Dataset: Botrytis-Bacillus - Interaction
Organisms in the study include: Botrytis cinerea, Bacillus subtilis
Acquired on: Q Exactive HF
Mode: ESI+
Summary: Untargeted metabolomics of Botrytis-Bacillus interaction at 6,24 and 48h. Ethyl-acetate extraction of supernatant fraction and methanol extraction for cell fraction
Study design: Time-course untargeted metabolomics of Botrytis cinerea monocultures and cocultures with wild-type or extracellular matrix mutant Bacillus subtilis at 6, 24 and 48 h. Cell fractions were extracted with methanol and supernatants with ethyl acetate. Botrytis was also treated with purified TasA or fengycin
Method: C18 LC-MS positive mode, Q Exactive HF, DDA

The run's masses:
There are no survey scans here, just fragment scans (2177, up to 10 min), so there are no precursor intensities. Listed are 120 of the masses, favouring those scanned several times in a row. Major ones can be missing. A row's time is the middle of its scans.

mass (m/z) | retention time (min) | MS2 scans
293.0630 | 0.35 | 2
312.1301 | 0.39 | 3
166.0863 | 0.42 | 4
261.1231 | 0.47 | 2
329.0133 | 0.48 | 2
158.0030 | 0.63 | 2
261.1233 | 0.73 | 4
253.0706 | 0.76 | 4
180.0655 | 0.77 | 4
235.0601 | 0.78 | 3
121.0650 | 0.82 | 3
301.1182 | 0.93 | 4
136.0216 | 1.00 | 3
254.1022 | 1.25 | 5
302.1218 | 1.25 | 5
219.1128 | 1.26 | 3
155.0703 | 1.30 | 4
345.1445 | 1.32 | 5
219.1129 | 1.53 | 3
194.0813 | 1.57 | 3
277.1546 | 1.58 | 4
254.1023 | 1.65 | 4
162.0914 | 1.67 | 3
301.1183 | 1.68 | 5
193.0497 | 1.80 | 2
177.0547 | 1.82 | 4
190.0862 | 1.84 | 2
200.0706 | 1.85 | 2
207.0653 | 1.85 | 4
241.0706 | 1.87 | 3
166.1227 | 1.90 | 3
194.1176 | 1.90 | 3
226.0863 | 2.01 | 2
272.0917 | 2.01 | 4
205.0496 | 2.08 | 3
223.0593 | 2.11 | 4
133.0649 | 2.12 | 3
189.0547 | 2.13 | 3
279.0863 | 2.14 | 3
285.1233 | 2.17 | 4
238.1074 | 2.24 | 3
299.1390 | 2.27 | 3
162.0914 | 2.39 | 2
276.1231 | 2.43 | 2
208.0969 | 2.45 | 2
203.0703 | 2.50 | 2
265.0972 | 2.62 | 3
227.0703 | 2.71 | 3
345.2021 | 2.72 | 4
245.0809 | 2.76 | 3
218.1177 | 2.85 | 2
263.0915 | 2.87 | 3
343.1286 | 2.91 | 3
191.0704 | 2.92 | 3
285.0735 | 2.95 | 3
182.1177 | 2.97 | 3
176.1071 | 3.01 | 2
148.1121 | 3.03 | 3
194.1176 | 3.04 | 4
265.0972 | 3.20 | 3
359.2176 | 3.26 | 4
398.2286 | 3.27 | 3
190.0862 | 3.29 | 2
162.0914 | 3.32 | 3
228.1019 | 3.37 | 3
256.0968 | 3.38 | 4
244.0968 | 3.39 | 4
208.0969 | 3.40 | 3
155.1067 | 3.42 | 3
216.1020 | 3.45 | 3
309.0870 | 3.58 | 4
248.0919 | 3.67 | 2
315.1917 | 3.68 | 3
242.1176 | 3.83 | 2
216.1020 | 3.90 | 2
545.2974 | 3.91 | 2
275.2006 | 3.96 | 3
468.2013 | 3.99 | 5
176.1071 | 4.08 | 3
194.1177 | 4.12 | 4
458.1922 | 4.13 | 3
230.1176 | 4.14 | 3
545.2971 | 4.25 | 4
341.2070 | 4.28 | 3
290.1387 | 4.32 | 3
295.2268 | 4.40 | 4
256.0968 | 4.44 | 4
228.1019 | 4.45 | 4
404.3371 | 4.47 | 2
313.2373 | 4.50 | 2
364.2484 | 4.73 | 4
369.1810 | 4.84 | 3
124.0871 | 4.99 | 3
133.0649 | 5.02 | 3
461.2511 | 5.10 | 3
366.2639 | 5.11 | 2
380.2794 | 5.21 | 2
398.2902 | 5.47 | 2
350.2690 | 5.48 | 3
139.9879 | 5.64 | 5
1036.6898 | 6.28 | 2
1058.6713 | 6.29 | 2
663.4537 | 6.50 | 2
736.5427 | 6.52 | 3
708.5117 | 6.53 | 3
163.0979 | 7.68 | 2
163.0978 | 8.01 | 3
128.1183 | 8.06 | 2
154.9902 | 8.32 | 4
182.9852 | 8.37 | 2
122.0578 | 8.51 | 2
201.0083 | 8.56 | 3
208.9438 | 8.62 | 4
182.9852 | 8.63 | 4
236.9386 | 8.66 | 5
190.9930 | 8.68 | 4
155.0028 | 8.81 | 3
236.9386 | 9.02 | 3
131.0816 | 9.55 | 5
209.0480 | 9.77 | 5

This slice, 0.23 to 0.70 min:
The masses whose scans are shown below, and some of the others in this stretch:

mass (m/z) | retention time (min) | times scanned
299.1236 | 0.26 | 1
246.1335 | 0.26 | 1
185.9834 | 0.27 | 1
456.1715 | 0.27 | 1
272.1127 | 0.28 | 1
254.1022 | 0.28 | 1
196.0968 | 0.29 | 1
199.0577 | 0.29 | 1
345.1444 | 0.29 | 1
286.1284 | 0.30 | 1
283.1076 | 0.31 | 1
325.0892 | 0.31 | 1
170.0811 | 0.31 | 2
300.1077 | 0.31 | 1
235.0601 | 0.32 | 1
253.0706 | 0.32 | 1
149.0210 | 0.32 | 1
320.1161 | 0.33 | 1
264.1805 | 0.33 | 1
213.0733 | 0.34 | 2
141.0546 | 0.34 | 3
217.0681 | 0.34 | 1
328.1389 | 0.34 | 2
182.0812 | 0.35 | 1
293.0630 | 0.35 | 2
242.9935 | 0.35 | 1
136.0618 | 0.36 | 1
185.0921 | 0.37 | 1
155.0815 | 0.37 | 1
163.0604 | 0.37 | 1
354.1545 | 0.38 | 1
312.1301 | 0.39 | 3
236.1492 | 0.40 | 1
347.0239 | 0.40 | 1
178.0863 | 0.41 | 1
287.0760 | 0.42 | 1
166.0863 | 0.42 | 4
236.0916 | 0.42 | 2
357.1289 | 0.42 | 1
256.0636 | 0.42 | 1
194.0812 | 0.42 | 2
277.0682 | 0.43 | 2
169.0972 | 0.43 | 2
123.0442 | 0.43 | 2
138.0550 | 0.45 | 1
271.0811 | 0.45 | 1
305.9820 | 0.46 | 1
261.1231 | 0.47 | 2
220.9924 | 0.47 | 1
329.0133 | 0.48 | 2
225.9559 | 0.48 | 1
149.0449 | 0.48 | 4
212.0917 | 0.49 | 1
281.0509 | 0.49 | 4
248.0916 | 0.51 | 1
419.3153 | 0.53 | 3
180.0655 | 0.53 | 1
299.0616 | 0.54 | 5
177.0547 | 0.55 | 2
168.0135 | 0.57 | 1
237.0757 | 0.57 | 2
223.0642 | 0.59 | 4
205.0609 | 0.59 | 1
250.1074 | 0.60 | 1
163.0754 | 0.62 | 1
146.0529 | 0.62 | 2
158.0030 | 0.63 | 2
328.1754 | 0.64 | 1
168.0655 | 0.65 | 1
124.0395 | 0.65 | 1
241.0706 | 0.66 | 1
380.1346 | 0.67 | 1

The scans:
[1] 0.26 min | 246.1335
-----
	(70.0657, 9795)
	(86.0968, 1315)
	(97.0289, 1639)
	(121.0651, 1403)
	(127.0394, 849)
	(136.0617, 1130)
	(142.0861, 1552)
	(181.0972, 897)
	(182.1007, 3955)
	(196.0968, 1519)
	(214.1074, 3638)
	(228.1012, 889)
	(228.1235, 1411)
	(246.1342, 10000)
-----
The ion is C11H20NO5+. This scan alone may not settle the call.
Assigned peaks: 70.0657 = C4H8N+ loss of C7H12O5 | 86.0968 = C5H12N+ loss of C6H8O5 | 97.0289 = C5H5O2+ loss of C6H15NO3 | 121.0651 = C8H9O+ | 127.0394 = C6H7O3+ loss of C5H13NO2 | 142.0861 = C7H12NO2+ loss of C4H8O3 | 196.0968 = C10H14NO3+ | 214.1074 = C10H16NO4+ loss of CH4O | 228.1235 = C11H18NO4+ loss of H2O | 246.1342 = C11H20NO5+ (precursor)

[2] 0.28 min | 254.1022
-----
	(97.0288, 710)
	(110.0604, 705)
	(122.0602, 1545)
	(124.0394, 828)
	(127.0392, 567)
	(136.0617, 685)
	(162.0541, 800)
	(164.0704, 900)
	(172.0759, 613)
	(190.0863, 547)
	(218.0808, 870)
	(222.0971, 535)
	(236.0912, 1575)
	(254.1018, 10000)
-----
The ion is C12H16NO5+.
Assigned peaks: 97.0288 = C5H5O2+ loss of C7H11NO3 | 110.0604 = C6H8NO+ loss of C6H8O4 | 122.0602 = C7H8NO+ loss of C5H8O4 | 124.0394 = C6H6NO2+ loss of C6H10O3 | 127.0392 = C6H7O3+ loss of C6H9NO2 | 136.0617 = C4H10NO4+ loss of C8H6O | 164.0704 = C9H10NO2+ loss of C3H6O3 | 172.0759 = C11H10NO+ | 190.0863 = C11H12NO2+ loss of CH2O2 + H2O | 218.0808 = C12H12NO3+ loss of 2 H2O | 254.1018 = C12H16NO5+ (precursor)

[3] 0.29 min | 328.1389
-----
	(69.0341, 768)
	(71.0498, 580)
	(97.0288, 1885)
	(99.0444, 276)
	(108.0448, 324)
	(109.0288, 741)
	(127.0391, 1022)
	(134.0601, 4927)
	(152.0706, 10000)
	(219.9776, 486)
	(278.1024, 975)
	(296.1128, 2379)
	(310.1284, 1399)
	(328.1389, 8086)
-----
The ion is C15H22NO7+.
Assigned peaks: 69.0341 = C4H5O+ | 71.0498 = C4H7O+ | 97.0288 = C5H5O2+ | 109.0288 = C6H5O2+ | 127.0391 = C6H7O3+ | 134.0601 = C8H8NO+ loss of C7H14O6 | 152.0706 = C8H10NO2+ loss of C7H12O5 | 278.1024 = C14H16NO5+ | 296.1128 = C14H18NO6+ loss of CH4O | 310.1284 = C15H20NO6+ loss of H2O | 328.1389 = C15H22NO7+ (precursor)

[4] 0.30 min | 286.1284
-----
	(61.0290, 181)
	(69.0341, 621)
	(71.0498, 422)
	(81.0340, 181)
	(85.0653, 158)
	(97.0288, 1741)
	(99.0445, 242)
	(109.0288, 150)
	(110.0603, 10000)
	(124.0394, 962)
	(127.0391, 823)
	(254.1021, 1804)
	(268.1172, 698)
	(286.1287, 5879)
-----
Likely formula C13H19NO6 ([M+H]+, ion C13H20NO6+).
Candidates for C13H19NO6 [M+H]+, with the chance of each: 5% COC1C(CO)OC(Oc2ccc(N)cc2)C(O)C1O | 4% 2-(4-aminophenoxy)-6-(methoxymethyl)oxane-3,4,5-triol, COCC1OC(Oc2ccc(N)cc2)C(O)C(O)C1O | 4% COC1C(O)C(CO)OC(Oc2ccc(N)cc2)C1O | 87% something else
Assigned peaks: 69.0341 = C4H5O+ | 71.0498 = C4H7O+ | 97.0288 = C5H5O2+ loss of C8H15NO4 | 110.0603 = C6H8NO+ loss of C7H12O5 | 124.0394 = C6H6NO2+ loss of C7H14O4 | 127.0391 = C6H7O3+ loss of C7H13NO3 | 254.1021 = C12H16NO5+ loss of CH4O | 286.1287 = C13H20NO6+ (precursor)

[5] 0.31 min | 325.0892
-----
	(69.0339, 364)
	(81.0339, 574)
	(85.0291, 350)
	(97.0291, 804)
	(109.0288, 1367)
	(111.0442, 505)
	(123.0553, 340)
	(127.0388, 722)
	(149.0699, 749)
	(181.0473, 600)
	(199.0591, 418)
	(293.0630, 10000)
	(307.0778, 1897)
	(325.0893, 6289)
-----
Likely formula C13H18O8 ([M+Na]+, ion C13H18NaO8+).
Assigned peaks: 81.0339 = C5H5O+ | 97.0291 = C5H5O2+ | 109.0288 = C6H5O2+ | 111.0442 = C6H7O2+ | 127.0388 = C6H7O3+ loss of C7H11NaO5 | 181.0473 = C7H10NaO4+ loss of C6H8O4 | 293.0630 = C12H14NaO7+ loss of CH4O | 325.0893 = C13H18NaO8+ (precursor)

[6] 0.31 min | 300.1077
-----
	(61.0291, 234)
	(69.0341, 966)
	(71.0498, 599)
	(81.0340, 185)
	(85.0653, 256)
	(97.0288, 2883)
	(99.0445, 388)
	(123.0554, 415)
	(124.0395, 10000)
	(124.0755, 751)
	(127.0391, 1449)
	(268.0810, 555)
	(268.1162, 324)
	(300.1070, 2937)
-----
The ion is C13H18NO7+.
Candidates for C13H17NO7 [M+H]+, with the chance of each: 7% COC1OC(COC(=O)c2ccccn2)C(O)C(O)C1O | 4% COC1OC(COC(=O)c2cccnc2)C(O)C(O)C1O (in silico) | 89% something else
Assigned peaks: 69.0341 = C4H5O+ | 71.0498 = C4H7O+ | 97.0288 = C5H5O2+ | 124.0395 = C6H6NO2+ loss of C7H12O5 | 124.0755 = C7H10NO+ loss of C6H8O6 | 127.0391 = C6H7O3+ loss of C7H11NO4 | 300.1070 = C13H18NO7+ (precursor)

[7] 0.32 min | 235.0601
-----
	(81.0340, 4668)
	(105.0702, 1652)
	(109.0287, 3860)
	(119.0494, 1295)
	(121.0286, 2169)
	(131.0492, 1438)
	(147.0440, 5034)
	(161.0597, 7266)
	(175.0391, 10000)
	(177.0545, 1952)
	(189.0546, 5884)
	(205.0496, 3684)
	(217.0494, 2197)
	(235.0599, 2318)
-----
The ion is C12H11O5+.
Assigned peaks: 81.0340 = C5H5O+ loss of C7H6O4 | 105.0702 = C8H9+ loss of C4H2O5 | 109.0287 = C6H5O2+ loss of C6H6O3 | 119.0494 = C8H7O+ loss of C4H4O4 | 121.0286 = C7H5O2+ loss of C5H6O3 | 131.0492 = C9H7O+ loss of C3H4O4 | 147.0440 = C9H7O2+ loss of C3H4O3 | 161.0597 = C10H9O2+ loss of C2H2O3 | 175.0391 = C10H7O3+ loss of C2H4O2 | 177.0545 = C10H9O3+ loss of C2H2O2 | 189.0546 = C11H9O3+ loss of CH2O2 | 205.0496 = C11H9O4+ loss of CH2O | 217.0494 = C12H9O4+ loss of H2O | 235.0599 = C12H11O5+ (precursor)

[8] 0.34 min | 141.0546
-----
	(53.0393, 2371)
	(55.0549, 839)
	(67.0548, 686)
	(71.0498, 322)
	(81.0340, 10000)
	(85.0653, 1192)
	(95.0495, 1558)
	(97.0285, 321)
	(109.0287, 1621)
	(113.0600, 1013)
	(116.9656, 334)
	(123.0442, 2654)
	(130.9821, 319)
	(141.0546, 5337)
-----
Likely formula C7H8O3 ([M+H]+, ion C7H9O3+).
Candidates for C7H8O3 [M+H]+, with the chance of each: 10% COCc1ccc(C=O)o1 | 4% 4-methoxycyclohex-4-ene-1,2-dione, COC1=CCC(=O)C(=O)C1 | 3% 4-methoxycyclohex-4-ene-1,3-dione, COC1=CCC(=O)CC1=O | 83% something else
Assigned peaks: 53.0393 = C4H5+ loss of C3H4O3 | 55.0549 = C4H7+ loss of C3H2O3 | 67.0548 = C5H7+ loss of C2H2O3 | 81.0340 = C5H5O+ loss of C2H4O2 | 85.0653 = C5H9O+ loss of C2O2 | 95.0495 = C6H7O+ loss of CH2O2 | 109.0287 = C6H5O2+ loss of CH4O | 113.0600 = C6H9O2+ loss of CO | 123.0442 = C7H7O2+ loss of H2O | 141.0546 = C7H9O3+ (precursor)

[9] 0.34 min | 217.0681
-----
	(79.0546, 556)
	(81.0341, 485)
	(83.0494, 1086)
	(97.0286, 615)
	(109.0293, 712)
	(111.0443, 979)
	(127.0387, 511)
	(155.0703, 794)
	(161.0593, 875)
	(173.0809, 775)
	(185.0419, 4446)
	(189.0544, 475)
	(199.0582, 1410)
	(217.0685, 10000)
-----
Likely formula C7H14O6 ([M+Na]+, ion C7H14NaO6+).
Assigned peaks: 79.0546 = C6H7+ | 81.0341 = C5H5O+ | 83.0494 = C5H7O+ | 97.0286 = C5H5O2+ | 109.0293 = C6H5O2+ | 111.0443 = C6H7O2+ | 127.0387 = C6H7O3+ | 185.0419 = C6H10NaO5+ loss of CH4O | 199.0582 = C7H12NaO5+ loss of H2O | 217.0685 = C7H14NaO6+ (precursor)

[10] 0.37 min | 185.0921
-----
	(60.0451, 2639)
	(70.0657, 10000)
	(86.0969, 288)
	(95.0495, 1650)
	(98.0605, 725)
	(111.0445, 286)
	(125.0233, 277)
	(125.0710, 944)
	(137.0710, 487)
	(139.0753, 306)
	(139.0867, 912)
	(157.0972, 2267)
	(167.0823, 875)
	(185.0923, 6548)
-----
The ion is C8H13N2O3+. Likely class: Carboxylic acids and derivatives.
Candidates for C8H12N2O3 [M+H]+, with the chance of each: 47% O=C1NC(CO)C(=O)N2CCCC12 | 53% something else
Assigned peaks: 60.0451 = C2H6NO+ loss of C6H7NO2 | 70.0657 = C4H8N+ loss of C4H5NO3 | 95.0495 = C6H7O+ loss of C2H6N2O2 | 98.0605 = C5H8NO+ loss of C3H5NO2 | 125.0710 = C6H9N2O+ loss of C2H4O2 | 137.0710 = C7H9N2O+ loss of CH4O2 | 139.0867 = C7H11N2O+ loss of CH2O2 | 157.0972 = C7H13N2O2+ loss of CO | 167.0823 = C8H11N2O2+ loss of H2O | 185.0923 = C8H13N2O3+ (precursor)

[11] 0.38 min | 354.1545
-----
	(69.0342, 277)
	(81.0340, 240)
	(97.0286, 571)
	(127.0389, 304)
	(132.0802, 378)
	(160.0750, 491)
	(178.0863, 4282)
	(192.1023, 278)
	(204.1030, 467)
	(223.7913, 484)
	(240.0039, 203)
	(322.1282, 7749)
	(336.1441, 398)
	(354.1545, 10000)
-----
The ion is C17H24NO7+.

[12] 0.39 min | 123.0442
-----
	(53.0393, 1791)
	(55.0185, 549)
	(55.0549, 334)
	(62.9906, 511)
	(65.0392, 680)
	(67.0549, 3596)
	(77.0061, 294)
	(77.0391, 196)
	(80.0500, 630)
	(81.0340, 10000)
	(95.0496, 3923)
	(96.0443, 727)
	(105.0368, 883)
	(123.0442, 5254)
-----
The ion is C7H7O2+.
Assigned peaks: 53.0393 = C4H5+ loss of C3H2O2 | 55.0185 = C3H3O+ loss of C4H4O | 65.0392 = C5H5+ loss of C2H2O2 | 67.0549 = C5H7+ loss of C2O2 | 81.0340 = C5H5O+ loss of C2H2O | 95.0496 = C6H7O+ loss of CO | 123.0442 = C7H7O2+ (precursor)

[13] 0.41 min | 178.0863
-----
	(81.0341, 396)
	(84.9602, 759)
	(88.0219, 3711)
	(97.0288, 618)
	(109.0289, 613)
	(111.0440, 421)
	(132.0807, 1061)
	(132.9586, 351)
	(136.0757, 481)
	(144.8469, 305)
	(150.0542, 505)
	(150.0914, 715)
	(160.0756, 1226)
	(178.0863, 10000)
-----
The ion is C10H12NO2+.
Assigned peaks: 81.0341 = C5H5O+ loss of C5H7NO | 97.0288 = C5H5O2+ loss of C5H7N | 109.0289 = C6H5O2+ loss of C4H7N | 111.0440 = C6H7O2+ loss of C4H5N | 132.0807 = C9H10N+ loss of CH2O2 | 136.0757 = C8H10NO+ loss of C2H2O | 150.0914 = C9H12NO+ loss of CO | 160.0756 = C10H10NO+ loss of H2O | 178.0863 = C10H12NO2+ (precursor)

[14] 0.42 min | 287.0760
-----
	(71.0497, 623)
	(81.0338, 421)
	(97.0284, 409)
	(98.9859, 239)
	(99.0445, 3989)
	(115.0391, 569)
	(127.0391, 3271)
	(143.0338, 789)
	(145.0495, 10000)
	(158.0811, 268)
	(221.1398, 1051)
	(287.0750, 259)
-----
Tentative composition C12H15O8+.
Assigned peaks: 71.0497 = C4H7O+ | 81.0338 = C5H5O+ | 97.0284 = C5H5O2+ loss of C7H10O6 | 99.0445 = C5H7O2+ loss of C7H8O6 | 115.0391 = C5H7O3+ loss of C7H8O5 | 127.0391 = C6H7O3+ loss of C6H8O5 | 143.0338 = C6H7O4+ loss of C6H8O4 | 145.0495 = C6H9O4+ loss of C6H6O4 | 287.0750 = C12H15O8+ (precursor)

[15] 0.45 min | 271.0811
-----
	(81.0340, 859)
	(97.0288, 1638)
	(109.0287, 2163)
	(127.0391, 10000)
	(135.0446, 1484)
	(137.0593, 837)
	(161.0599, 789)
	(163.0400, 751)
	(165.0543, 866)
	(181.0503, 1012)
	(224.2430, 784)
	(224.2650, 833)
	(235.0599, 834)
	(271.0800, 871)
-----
The ion is C12H15O7+.
Assigned peaks: 81.0340 = C5H5O+ loss of C7H10O6 | 97.0288 = C5H5O2+ loss of C7H10O5 | 109.0287 = C6H5O2+ loss of C6H10O5 | 127.0391 = C6H7O3+ loss of C6H8O4 | 135.0446 = C8H7O2+ loss of C4H8O5 | 137.0593 = C8H9O2+ loss of C4H6O5 | 161.0599 = C10H9O2+ loss of C2H6O5 | 163.0400 = C9H7O3+ loss of C3H8O4 | 165.0543 = C9H9O3+ loss of C3H6O4 | 181.0503 = C9H9O4+ loss of C3H6O3 | 235.0599 = C12H11O5+ loss of 2 H2O | 271.0800 = C12H15O7+ (precursor)

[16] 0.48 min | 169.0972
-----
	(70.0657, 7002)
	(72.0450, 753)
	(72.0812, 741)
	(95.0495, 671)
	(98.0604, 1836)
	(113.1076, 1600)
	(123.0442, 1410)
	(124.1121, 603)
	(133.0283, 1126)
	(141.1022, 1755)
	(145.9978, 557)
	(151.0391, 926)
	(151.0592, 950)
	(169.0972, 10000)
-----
The ion is C8H13N2O2+.
Assigned peaks: 70.0657 = C4H8N+ loss of C4H5NO2 | 72.0450 = C3H6NO+ loss of C5H7NO | 72.0812 = C4H10N+ loss of C4H3NO2 | 95.0495 = C6H7O+ loss of C2H6N2O | 98.0604 = C5H8NO+ loss of C3H5NO | 113.1076 = C6H13N2+ loss of C2O2 | 123.0442 = C7H7O2+ loss of CH6N2 | 141.1022 = C7H13N2O+ loss of CO | 169.0972 = C8H13N2O2+ (precursor)

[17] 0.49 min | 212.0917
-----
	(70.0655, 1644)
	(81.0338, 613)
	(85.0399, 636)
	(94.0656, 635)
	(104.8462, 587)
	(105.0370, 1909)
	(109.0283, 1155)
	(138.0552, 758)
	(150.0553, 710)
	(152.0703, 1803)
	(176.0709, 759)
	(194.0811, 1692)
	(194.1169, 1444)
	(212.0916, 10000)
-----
Likely formula C10H13NO4 ([M+H]+, ion C10H14NO4+).
Candidates for C10H13NO4 [M+H]+, with the chance of each: 11% 2-[bis(2-hydroxyethyl)amino]cyclohexa-2,5-diene-1,4-dione, O=C1C=CC(=O)C(N(CCO)CCO)=C1 | 89% something else
Assigned peaks: 70.0655 = C4H8N+ loss of C6H6O4 | 81.0338 = C5H5O+ loss of C5H9NO3 | 94.0656 = C6H8N+ loss of C4H6O4 | 109.0283 = C6H5O2+ loss of C4H9NO2 | 138.0552 = C7H8NO2+ loss of C3H6O2 | 150.0553 = C8H8NO2+ loss of C2H6O2 | 152.0703 = C8H10NO2+ loss of C2H4O2 | 176.0709 = C10H10NO2+ loss of 2 H2O | 194.0811 = C10H12NO3+ loss of H2O | 212.0916 = C10H14NO4+ (precursor)

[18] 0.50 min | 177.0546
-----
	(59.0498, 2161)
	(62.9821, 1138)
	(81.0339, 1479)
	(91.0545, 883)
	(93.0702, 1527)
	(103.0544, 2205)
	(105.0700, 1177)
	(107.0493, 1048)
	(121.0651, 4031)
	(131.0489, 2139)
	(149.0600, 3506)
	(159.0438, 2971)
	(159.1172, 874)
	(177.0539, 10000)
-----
The ion is C10H9O3+.
Assigned peaks: 81.0339 = C5H5O+ loss of C5H4O2 | 91.0545 = C7H7+ loss of C3H2O3 | 93.0702 = C7H9+ loss of C3O3 | 103.0544 = C8H7+ loss of C2H2O3 | 105.0700 = C8H9+ loss of C2O3 | 107.0493 = C7H7O+ loss of C3H2O2 | 121.0651 = C8H9O+ loss of C2O2 | 131.0489 = C9H7O+ loss of CH2O2 | 149.0600 = C9H9O2+ loss of CO | 159.0438 = C10H7O2+ loss of H2O | 177.0539 = C10H9O3+ (precursor)

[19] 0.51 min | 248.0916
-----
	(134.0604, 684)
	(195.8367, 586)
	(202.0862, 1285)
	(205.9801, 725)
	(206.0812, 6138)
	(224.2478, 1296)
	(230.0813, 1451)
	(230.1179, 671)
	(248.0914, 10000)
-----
Likely formula C13H13NO4 ([M+H]+, ion C13H14NO4+).
Assigned peaks: 134.0604 = C8H8NO+ loss of C5H6O3 | 202.0862 = C12H12NO2+ loss of CH2O2 | 206.0812 = C11H12NO3+ loss of C2H2O | 230.0813 = C13H12NO3+ loss of H2O | 248.0914 = C13H14NO4+ (precursor)

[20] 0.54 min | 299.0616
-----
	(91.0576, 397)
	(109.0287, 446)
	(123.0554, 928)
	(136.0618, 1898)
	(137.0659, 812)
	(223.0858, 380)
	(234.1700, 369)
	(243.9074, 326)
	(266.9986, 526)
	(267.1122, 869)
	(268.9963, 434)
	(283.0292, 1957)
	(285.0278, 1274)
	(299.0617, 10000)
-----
Small ions: 136.0618 C5H6N5+.

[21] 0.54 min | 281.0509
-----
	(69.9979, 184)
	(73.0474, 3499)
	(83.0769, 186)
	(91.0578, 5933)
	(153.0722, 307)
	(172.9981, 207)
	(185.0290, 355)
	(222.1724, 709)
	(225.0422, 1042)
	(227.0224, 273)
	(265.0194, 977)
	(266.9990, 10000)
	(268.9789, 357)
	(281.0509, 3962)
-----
Likely siloxane background ion.

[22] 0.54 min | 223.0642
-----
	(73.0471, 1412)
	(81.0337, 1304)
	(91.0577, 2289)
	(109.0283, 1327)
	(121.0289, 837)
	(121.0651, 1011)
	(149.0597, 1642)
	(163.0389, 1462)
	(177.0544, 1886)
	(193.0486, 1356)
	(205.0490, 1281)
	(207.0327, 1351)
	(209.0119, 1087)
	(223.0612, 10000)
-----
Small ions: 121.0651 C8H9O+, 81.0337 C5H5O+.

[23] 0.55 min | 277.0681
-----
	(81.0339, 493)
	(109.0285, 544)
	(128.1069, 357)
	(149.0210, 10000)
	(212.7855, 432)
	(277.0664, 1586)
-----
Tentative composition C12H14NaO6+. This scan alone may not settle the call.
Assigned peaks: 81.0339 = C5H5O+ loss of C7H9NaO5 | 109.0285 = C6H5O2+ loss of C6H9NaO4 | 149.0210 = C6H6NaO3+ loss of C6H8O3 | 277.0664 = C12H14NaO6+ (precursor)

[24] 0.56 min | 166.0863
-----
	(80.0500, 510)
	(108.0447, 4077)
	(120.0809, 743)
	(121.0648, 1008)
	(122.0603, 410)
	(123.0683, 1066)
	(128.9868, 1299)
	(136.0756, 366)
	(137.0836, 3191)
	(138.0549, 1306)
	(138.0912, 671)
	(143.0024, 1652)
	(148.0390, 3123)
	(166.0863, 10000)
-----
Likely formula C9H11NO2 ([M+H]+, ion C9H12NO2+).
Assigned peaks: 80.0500 = C5H6N+ loss of C4H6O2 | 108.0447 = C6H6NO+ loss of C3H6O | 120.0809 = C8H10N+ loss of CH2O2 | 121.0648 = C8H9O+ loss of CH3NO | 122.0603 = C7H8NO+ loss of C2H4O | 123.0683 = C7H9NO+• | 136.0756 = C8H10NO+ loss of CH2O | 137.0836 = C8H11NO+• | 138.0549 = C7H8NO2+ loss of C2H4 | 138.0912 = C8H12NO+ loss of CO | 166.0863 = C9H12NO2+ (precursor)

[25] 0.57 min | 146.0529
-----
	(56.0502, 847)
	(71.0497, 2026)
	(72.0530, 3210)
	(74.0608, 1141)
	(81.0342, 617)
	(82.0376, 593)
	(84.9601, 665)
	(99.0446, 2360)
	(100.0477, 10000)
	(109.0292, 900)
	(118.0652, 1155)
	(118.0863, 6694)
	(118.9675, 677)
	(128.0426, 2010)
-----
The ion is C6H9O4+. The selected precursor is its M+1 isotope peak.

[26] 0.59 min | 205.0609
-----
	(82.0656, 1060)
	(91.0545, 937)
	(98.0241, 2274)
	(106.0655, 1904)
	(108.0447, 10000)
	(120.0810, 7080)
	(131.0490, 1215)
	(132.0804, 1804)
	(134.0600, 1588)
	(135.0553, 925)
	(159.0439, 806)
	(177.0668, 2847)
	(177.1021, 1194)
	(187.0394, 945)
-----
Tentative composition C10H9N2O3+.
Assigned peaks: 91.0545 = C7H7+ loss of C3H2N2O3 | 98.0241 = C4H4NO2+ loss of C6H5NO | 106.0655 = C7H8N+ loss of C3HNO3 | 108.0447 = C6H6NO+ loss of C4H3NO2 | 131.0490 = C9H7O+ loss of CH2N2O2 | 134.0600 = C8H8NO+ loss of C2HNO2 | 135.0553 = C7H7N2O+ loss of C3H2O2 | 177.0668 = C9H9N2O2+ loss of CO

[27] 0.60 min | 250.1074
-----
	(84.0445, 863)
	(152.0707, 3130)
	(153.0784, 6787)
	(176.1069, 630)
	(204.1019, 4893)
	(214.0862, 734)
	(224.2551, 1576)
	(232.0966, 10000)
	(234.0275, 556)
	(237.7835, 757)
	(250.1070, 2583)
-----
Likely formula C13H15NO4 ([M+H]+, ion C13H16NO4+).
Assigned peaks: 84.0445 = C4H6NO+ loss of C9H10O3 | 152.0707 = C8H10NO2+ loss of C5H6O2 | 153.0784 = C8H11NO2+• | 176.1069 = C11H14NO+ loss of C2H2O3 | 204.1019 = C12H14NO2+ loss of CH2O2 | 214.0862 = C13H12NO2+ loss of 2 H2O | 232.0966 = C13H14NO3+ loss of H2O | 250.1070 = C13H16NO4+ (precursor)

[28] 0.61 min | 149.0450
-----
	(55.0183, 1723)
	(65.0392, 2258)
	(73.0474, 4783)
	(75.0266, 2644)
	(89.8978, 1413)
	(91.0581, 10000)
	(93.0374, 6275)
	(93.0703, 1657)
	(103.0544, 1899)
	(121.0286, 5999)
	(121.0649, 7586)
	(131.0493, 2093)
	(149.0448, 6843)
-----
Small ions: 55.0183 C3H3O+.

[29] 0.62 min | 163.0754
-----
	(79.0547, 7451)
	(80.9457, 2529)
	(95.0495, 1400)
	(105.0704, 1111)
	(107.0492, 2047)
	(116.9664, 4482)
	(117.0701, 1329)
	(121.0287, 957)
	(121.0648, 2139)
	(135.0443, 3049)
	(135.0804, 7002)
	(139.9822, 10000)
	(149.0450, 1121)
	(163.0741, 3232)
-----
The ion is C10H11O2+. Another ion of the same compound would help confirm this.
Assigned peaks: 79.0547 = C6H7+ loss of C4H4O2 | 95.0495 = C6H7O+ loss of C4H4O | 105.0704 = C8H9+ loss of C2H2O2 | 107.0492 = C7H7O+ loss of C3H4O | 117.0701 = C9H9+ loss of CH2O2 | 121.0287 = C7H5O2+ loss of C3H6 | 121.0648 = C8H9O+ loss of C2H2O | 135.0443 = C8H7O2+ loss of C2H4 | 135.0804 = C9H11O+ loss of CO | 163.0741 = C10H11O2+ (precursor)

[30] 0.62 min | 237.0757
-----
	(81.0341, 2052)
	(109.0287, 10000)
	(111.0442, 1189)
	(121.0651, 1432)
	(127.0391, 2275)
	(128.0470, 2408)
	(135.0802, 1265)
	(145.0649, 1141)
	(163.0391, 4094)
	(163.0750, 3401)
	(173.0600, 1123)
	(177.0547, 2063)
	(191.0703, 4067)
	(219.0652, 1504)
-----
Likely formula C12H12O5 ([M+H]+, ion C12H13O5+).
Assigned peaks: 81.0341 = C5H5O+ loss of C7H8O4 | 109.0287 = C6H5O2+ loss of C6H8O3 | 111.0442 = C6H7O2+ loss of C6H6O3 | 121.0651 = C8H9O+ loss of C4H4O4 | 127.0391 = C6H7O3+ loss of C6H6O2 | 135.0802 = C9H11O+ loss of C3H2O4 | 145.0649 = C10H9O+ loss of C2H4O4 | 163.0391 = C9H7O3+ loss of C3H6O2 | 163.0750 = C10H11O2+ loss of C2H2O3 | 173.0600 = C11H9O2+ loss of CH2O2 + H2O | 177.0547 = C10H9O3+ loss of C2H4O2 | 191.0703 = C11H11O3+ loss of CH2O2 | 219.0652 = C12H11O4+ loss of H2O

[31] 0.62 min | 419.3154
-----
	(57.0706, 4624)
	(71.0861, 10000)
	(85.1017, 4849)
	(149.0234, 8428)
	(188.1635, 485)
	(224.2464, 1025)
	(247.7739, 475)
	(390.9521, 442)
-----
Likely formula C26H42O4 ([M+H]+, ion C26H43O4+). Likely class: Benzene and substituted derivatives.
Assigned peaks: 57.0706 = C4H9+ | 71.0861 = C5H11+ | 85.1017 = C6H13+ | 149.0234 = C8H5O3+

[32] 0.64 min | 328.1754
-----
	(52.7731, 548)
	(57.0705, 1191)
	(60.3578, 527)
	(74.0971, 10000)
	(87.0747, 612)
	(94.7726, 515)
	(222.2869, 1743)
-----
Tentative composition C16H26NO6+.
Assigned peaks: 57.0705 = C4H9+ | 74.0971 = C4H12N+

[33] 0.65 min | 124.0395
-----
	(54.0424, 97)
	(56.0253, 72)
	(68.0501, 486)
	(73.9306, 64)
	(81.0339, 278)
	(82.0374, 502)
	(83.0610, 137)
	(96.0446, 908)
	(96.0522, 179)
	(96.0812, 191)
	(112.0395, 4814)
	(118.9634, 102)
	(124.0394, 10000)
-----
The ion is C6H6NO2+.
Candidates for C6H5NO2 [M+H]+, with the chance of each: 10% 5-hydroxypyridine-2-carbaldehyde, O=Cc1ccc(O)cn1 | 4% 3-hydroxypyridine-2-carbaldehyde, O=Cc1ncccc1O | 4% 4-oxo-1H-pyridine-2-carbaldehyde, O=Cc1cc(=O)cc[nH]1 | 4% [1,3]dioxolo[4,5-b]pyridine, c1cnc2c(c1)OCO2 | 78% something else
Assigned peaks: 68.0501 = C4H6N+ loss of C2O2 | 81.0339 = C5H5O+ loss of HNCO | 96.0446 = C5H6NO+ loss of CO | 124.0394 = C6H6NO2+ (precursor)

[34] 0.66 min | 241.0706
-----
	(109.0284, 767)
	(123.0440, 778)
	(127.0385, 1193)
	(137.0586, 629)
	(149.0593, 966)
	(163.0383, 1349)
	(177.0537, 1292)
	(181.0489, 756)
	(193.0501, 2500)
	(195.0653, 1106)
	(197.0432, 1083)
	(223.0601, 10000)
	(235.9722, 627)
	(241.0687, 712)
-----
Likely formula C11H12O6 ([M+H]+, ion C11H13O6+).
Assigned peaks: 109.0284 = C6H5O2+ loss of C5H8O4 | 123.0440 = C7H7O2+ loss of C4H6O4 | 127.0385 = C6H7O3+ loss of C5H6O3 | 149.0593 = C9H9O2+ loss of C2H4O4 | 193.0501 = C10H9O4+ loss of CH4O2 | 195.0653 = C10H11O4+ loss of CH2O2 | 223.0601 = C11H11O5+ loss of H2O | 241.0687 = C11H13O6+ (precursor)

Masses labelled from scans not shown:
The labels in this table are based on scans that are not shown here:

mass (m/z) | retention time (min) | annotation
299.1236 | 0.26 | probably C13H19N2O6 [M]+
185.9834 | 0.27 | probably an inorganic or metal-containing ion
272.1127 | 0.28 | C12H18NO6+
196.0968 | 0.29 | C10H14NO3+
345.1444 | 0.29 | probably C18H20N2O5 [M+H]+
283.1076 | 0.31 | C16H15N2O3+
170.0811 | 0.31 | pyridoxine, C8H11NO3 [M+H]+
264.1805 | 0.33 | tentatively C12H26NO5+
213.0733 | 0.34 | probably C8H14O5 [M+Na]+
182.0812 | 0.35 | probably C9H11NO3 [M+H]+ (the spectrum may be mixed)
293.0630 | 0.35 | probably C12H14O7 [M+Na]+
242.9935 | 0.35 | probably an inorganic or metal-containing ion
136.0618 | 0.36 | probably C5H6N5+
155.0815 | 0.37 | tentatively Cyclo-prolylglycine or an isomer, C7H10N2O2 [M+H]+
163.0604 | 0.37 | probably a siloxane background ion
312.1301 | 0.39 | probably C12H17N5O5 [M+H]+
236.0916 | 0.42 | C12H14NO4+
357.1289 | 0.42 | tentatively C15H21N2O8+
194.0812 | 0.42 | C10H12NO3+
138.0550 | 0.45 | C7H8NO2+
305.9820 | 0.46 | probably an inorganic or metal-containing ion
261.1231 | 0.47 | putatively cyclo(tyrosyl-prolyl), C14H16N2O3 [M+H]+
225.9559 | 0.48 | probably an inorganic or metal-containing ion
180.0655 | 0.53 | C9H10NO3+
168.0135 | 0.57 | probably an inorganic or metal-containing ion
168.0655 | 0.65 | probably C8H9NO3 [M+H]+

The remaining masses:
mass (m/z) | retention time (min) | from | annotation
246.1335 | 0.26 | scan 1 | probably C11H20NO5+
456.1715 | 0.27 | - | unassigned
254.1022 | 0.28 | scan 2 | C12H16NO5+
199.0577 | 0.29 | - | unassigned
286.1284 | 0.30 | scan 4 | probably C13H19NO6 [M+H]+
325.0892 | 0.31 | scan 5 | probably C13H18O8 [M+Na]+
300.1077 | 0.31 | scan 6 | C13H18NO7+
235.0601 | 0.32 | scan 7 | C12H11O5+
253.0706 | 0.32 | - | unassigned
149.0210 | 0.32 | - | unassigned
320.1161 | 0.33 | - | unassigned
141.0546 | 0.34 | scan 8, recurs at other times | probably C7H8O3 [M+H]+ (perhaps background, or a peak's tail)
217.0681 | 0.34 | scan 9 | probably C7H14O6 [M+Na]+
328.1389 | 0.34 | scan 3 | C15H22NO7+
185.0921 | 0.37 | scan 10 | C8H13N2O3+
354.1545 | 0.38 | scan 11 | probably C17H24NO7+
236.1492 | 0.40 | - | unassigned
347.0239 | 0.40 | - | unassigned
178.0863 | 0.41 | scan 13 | C10H12NO2+
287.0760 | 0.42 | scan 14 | tentatively C12H15O8+
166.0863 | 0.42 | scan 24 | probably C9H11NO2 [M+H]+
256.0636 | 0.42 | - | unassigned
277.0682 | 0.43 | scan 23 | tentatively C12H14NaO6+
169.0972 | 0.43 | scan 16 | C8H13N2O2+
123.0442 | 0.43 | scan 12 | C7H7O2+
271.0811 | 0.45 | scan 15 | C12H15O7+
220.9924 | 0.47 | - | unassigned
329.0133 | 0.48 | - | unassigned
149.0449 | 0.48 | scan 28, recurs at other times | unassigned (perhaps background, or a peak's tail)
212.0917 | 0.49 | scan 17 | probably C10H13NO4 [M+H]+
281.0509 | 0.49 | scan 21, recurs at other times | probably a siloxane background ion (perhaps background, or a peak's tail)
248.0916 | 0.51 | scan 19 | probably C13H13NO4 [M+H]+
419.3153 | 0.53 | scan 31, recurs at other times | probably C26H42O4 [M+H]+ (perhaps background, or a peak's tail)
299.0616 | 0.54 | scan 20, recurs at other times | unassigned (perhaps background, or a peak's tail)
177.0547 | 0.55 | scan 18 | C10H9O3+
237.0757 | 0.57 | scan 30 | probably C12H12O5 [M+H]+
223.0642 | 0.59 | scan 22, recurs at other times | unassigned (perhaps background, or a peak's tail)
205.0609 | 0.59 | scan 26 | tentatively C10H9N2O3+
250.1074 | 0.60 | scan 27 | probably C13H15NO4 [M+H]+
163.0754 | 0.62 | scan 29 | probably C10H11O2+
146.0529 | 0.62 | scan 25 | perhaps an isotope peak of C6H9O4+
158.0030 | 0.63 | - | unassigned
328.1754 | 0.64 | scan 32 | tentatively C16H26NO6+
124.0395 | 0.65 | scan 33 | C6H6NO2+
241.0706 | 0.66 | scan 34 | probably C11H12O6 [M+H]+
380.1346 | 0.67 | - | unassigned